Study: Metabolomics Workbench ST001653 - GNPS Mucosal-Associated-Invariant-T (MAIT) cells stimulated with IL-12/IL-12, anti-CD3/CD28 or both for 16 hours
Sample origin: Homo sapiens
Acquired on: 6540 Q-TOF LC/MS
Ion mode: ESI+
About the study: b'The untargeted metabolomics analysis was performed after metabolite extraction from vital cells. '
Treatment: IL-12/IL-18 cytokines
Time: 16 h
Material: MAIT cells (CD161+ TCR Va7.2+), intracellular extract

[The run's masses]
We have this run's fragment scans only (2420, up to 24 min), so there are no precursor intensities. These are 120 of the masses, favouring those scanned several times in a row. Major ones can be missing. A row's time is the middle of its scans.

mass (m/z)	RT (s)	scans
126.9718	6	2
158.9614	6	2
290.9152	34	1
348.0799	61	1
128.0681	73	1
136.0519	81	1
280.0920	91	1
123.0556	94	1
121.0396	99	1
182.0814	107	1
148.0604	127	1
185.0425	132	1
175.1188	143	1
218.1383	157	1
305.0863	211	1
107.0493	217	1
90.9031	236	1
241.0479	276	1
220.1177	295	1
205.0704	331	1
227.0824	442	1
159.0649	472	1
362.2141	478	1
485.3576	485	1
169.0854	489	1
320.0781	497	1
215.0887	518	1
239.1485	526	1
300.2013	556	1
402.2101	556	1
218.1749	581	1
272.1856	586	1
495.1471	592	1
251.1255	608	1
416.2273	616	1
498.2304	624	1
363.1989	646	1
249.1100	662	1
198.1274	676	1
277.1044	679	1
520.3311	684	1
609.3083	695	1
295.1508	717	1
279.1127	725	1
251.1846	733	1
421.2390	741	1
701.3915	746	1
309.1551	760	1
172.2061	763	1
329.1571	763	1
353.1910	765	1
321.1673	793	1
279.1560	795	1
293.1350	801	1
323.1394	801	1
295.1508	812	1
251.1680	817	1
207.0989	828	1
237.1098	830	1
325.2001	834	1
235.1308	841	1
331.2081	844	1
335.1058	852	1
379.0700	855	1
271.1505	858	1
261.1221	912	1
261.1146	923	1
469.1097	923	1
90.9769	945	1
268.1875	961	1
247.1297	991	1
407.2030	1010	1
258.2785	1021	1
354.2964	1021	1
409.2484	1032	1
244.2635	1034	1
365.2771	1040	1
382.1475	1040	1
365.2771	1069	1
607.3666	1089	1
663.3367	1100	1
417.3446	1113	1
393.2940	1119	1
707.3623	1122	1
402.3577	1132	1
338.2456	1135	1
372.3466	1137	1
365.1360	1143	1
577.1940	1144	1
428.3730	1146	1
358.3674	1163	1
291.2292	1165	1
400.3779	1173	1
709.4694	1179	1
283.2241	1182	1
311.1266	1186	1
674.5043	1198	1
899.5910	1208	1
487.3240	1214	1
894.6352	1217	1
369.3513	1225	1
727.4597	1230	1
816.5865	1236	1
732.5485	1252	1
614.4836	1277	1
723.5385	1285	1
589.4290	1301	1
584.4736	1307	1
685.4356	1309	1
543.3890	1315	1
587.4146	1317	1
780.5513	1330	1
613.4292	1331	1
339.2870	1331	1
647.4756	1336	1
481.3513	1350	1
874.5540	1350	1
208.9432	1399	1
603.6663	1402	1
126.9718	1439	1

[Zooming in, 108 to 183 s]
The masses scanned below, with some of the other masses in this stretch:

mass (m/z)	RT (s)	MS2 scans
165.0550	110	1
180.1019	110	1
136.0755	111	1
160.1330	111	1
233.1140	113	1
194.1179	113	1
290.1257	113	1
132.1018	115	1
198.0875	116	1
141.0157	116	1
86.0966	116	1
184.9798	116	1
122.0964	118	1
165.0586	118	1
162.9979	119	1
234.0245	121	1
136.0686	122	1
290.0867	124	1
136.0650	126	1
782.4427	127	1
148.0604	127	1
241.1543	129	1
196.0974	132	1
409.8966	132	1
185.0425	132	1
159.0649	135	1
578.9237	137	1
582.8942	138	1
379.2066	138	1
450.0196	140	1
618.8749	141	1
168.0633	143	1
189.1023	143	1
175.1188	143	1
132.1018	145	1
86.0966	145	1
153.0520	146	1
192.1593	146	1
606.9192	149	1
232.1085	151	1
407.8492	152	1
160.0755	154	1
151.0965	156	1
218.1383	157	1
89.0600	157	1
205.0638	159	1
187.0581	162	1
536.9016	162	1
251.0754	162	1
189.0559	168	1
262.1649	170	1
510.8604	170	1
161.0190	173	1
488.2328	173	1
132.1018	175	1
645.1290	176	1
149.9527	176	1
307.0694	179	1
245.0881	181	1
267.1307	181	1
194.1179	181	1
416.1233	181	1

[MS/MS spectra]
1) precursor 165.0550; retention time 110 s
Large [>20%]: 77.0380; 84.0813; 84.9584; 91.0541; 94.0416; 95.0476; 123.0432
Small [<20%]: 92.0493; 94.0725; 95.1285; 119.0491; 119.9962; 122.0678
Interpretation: Precursor loses CH2O2 to 119.0491, C2H2O3 to 91.0541.

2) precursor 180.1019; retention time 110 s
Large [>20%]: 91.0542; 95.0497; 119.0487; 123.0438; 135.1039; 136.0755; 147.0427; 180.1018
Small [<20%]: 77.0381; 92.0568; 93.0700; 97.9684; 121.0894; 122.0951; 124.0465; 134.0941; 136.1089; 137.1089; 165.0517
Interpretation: Likely formula C10H13NO2 ([M+H]+, ion C10H14NO2+). (p = 0.78).
Annotated peaks: 180.1018: precursor; 136.0755: C8H10NO+ (C2H4O lost); 135.1039: C9H13N+•; 123.0438: C7H7O2+ (C3H7N lost); 121.0894: C8H11N+•; 119.0487: C8H7O+ (C2H7NO lost); 95.0497: C6H7O+ (C4H7NO lost); 93.0700: C7H9+ (C3H5NO2 lost); 91.0542: C7H7+ (C3H7NO2 lost); 77.0381: C6H5+ (C4H9NO2 lost)

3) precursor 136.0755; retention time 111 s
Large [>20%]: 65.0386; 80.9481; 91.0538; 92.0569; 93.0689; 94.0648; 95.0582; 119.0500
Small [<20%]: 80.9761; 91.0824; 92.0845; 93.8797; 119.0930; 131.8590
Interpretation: Precursor loses NH3 to 119.0500, C2H2O to 94.0648, HNCO to 93.0689, CH3NO to 91.0538.

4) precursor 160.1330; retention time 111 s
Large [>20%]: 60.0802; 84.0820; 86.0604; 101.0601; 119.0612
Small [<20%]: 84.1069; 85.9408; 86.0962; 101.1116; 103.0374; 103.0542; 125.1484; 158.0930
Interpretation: Ion formula C8H18NO2+; adduct and structure open. (p = 0.99).
Annotated peaks: 101.0601: C5H9O2+ (C3H9N lost); 86.0962: C5H12N+ (C3H6O2 lost); 86.0604: C4H8NO+ (C4H10O lost); 60.0802: C3H10N+ (C5H8O2 lost)

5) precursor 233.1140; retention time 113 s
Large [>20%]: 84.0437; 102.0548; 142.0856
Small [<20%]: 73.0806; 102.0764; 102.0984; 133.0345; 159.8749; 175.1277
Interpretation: Likely formula C9H16N2O5 ([M+H]+, ion C9H17N2O5+). (p = 0.87). Likely class: Carboxylic acids and derivatives. This scan alone may not settle the call.
Ranked candidates for C9H16N2O5 [M+H]+: 14% gamma-Glutamyl-2-aminobutyric acid, CCC(NC(=O)CCC(N)C(=O)O)C(=O)O; 86% something else
Annotated peaks: 142.0856: C7H12NO2+ (C2H5NO3 lost); 102.0548: C4H8NO2+ (C5H9NO3 lost); 84.0437: C4H6NO+ (C5H11NO4 lost)

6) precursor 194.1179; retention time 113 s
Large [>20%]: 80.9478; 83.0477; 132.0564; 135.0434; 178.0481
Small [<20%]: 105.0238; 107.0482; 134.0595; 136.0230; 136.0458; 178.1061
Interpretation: Likely formula C11H15NO2 ([M+H]+, ion C11H16NO2+). (p = 0.73).
Annotated peaks: 135.0434: C8H7O2+ (C3H9N lost); 134.0595: C8H8NO+ (C3H8O lost); 132.0564: C9H8O+•; 107.0482: C7H7O+ (C4H9NO lost)

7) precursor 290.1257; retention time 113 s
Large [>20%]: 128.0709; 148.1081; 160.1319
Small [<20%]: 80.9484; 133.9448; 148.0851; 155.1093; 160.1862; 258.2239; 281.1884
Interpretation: Unknown.

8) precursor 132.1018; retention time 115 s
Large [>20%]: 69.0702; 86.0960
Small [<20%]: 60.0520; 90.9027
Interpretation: Likely formula C6H13NO2 ([M+H]+, ion C6H14NO2+). (p = 0.94).
Ranked candidates for C6H13NO2 [M+H]+: 26% Isoleucine, CCC(C)C(N)C(=O)O; 21% Norleucine, CCCCC(N)C(=O)O; 53% something else
Annotated peaks: 86.0960: C5H12N+ (CH2O2 lost); 69.0702: C5H9+ (CH5NO2 lost)

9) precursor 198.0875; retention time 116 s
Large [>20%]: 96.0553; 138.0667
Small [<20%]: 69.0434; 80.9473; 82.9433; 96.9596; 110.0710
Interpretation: Likely formula C8H11N3O3 ([M+H]+, ion C8H12N3O3+). This scan alone may not settle the call. (p = 0.83).
Annotated peaks: 138.0667: C6H8N3O+ (C2H4O2 lost); 110.0710: C5H8N3+ (C3H4O3 lost); 96.0553: C4H6N3+ (C4H6O3 lost)

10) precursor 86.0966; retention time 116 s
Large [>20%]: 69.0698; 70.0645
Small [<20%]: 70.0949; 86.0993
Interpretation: Likely formula C5H11N ([M+H]+, ion C5H12N+). (p = 0.87).
Ranked candidates: 16% Piperidine, C1CCNCC1 as [M+H]+; 7% Cyclopentylamine, NC1CCCC1 as [M+H]+; 3% methyl-methylidene-propan-2-ylazanium, C=[N+](C)C(C)C as [M]+; 74% something else
Annotated peaks: 70.0645: C4H8N+ (CH4 lost); 69.0698: C5H9+ (NH3 lost)

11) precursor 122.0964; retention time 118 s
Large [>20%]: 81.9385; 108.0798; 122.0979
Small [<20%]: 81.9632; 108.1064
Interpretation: Likely formula C8H11N ([M+H]+, ion C8H12N+).

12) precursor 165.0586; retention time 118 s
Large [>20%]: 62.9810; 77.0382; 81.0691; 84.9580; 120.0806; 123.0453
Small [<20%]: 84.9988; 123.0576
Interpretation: Not annotated.

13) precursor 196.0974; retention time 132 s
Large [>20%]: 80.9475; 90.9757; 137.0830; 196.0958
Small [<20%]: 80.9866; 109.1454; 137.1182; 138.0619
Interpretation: Ion formula probably C10H14NO3+. Possibly formed in the source.

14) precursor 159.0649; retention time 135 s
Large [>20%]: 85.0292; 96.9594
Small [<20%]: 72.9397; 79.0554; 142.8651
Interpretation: Ion formula probably C7H11O4+. (p = 0.82).
Annotated peaks: 85.0292: C4H5O2+ (C3H6O2 lost)

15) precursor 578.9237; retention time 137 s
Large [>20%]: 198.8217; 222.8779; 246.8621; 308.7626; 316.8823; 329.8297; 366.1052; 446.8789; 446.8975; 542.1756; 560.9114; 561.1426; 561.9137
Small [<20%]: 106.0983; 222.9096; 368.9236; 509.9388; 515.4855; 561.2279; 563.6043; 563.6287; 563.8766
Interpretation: Likely inorganic or metal-containing ion. (p = 0.65)

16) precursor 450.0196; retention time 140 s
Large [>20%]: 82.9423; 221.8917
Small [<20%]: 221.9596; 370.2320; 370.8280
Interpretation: Likely inorganic or metal-containing ion. (p = 0.65)

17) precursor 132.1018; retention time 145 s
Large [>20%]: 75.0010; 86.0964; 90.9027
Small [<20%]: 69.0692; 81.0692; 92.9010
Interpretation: Likely formula C6H13NO2 ([M+H]+, ion C6H14NO2+). (p = 0.99). Likely class: Carboxylic acids and derivatives.
Ranked candidates for C6H13NO2 [M+H]+: 26% Leucine, CC(C)CC(N)C(=O)O; 9% Norleucine, CCCCC(N)C(=O)O; 3% Isoleucine, CCC(C)C(N)C(=O)O; 62% something else
Annotated peaks: 86.0964: C5H12N+ (CH2O2 lost); 69.0692: C5H9+ (CH5NO2 lost)

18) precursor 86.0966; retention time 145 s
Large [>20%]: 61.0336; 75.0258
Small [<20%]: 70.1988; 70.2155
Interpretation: Ion formula probably C5H12N+. This scan alone may not settle the call.

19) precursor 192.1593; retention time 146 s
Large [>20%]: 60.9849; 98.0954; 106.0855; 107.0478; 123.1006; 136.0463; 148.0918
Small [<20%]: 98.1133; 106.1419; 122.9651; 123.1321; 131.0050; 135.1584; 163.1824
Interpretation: Likely formula C9H21NO3 ([M+H]+, ion C9H22NO3+). Some main peaks are unassigned, so the spectrum may be mixed.

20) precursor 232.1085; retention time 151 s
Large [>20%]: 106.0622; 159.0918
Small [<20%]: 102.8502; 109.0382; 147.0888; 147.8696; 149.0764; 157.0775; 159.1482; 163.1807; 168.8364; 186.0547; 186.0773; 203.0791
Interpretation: Formula candidates: C12H14N3O2+, score 0.08.

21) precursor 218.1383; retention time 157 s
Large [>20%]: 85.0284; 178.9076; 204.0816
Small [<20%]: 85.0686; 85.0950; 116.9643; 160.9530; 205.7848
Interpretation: Ion formula C10H20NO4+; adduct and structure open. (p = 1.00).
Annotated peaks: 85.0284: C4H5O2+ (C6H15NO2 lost)

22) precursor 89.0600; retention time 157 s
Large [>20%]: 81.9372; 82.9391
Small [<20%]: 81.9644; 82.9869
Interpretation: Ion formula probably C4H9O2+. This scan alone may not settle the call. Some main peaks are unassigned, so the spectrum may be mixed.

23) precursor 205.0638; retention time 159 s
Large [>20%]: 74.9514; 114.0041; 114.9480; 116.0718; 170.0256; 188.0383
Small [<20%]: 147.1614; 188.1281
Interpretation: Ion formula probably C7H13N2O3S+. Some main peaks are unassigned, so the spectrum may be mixed.

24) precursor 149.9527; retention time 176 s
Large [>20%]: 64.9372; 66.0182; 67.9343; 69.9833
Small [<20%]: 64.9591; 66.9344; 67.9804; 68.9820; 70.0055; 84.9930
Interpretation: Likely inorganic or metal-containing ion. (p = 0.65)

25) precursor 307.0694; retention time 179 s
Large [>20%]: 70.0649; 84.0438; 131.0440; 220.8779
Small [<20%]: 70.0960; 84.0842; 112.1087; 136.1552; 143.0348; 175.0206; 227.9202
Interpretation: Unknown.

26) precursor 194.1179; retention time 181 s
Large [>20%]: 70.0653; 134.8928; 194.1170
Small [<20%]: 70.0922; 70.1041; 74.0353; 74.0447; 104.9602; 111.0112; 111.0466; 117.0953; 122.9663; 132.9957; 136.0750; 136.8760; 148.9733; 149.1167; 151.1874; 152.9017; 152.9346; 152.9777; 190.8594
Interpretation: Ion formula probably C11H16NO2+. This scan alone may not settle the call.

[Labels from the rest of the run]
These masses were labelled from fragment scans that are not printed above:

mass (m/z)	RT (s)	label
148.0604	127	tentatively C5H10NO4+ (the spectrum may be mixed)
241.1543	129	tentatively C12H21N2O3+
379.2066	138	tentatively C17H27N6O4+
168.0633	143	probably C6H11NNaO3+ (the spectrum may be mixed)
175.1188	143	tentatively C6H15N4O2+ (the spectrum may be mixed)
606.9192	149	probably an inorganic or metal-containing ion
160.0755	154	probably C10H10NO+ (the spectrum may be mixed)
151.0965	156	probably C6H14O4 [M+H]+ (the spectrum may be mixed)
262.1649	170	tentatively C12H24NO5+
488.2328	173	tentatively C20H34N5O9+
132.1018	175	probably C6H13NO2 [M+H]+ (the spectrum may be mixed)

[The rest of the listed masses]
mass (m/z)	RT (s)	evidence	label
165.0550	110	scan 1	unknown
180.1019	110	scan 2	probably C10H13NO2 [M+H]+
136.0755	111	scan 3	unknown
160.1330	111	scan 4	C8H18NO2+
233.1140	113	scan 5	probably C9H16N2O5 [M+H]+
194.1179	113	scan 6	probably C11H15NO2 [M+H]+
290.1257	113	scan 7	unknown
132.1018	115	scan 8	probably C6H13NO2 [M+H]+
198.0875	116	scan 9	probably C8H11N3O3 [M+H]+
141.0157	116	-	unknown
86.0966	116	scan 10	probably C5H11N [M+H]+
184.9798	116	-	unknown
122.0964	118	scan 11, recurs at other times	probably C8H11N [M+H]+ (perhaps background, or a peak's tail)
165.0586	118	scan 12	unknown
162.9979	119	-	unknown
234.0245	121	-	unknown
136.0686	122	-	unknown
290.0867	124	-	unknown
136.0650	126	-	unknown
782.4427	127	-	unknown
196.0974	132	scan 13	tentatively C10H14NO3+
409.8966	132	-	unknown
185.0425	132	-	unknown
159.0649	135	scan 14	tentatively C7H11O4+
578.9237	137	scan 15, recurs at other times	probably an inorganic or metal-containing ion (perhaps background, or a peak's tail)
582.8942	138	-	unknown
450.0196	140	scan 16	probably an inorganic or metal-containing ion
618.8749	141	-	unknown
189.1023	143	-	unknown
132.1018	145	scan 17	probably C6H13NO2 [M+H]+
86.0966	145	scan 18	tentatively C5H12N+
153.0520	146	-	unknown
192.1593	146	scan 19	probably C9H21NO3 [M+H]+ (the spectrum may be mixed)
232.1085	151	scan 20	unknown
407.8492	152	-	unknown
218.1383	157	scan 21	C10H20NO4+
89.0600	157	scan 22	tentatively C4H9O2+ (the spectrum may be mixed)
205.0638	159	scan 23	tentatively C7H13N2O3S+ (the spectrum may be mixed)
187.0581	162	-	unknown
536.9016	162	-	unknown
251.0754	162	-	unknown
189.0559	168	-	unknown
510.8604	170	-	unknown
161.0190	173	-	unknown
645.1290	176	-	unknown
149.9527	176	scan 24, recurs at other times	probably an inorganic or metal-containing ion (perhaps background, or a peak's tail)
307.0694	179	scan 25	unknown
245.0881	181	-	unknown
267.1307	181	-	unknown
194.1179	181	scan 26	tentatively C11H16NO2+
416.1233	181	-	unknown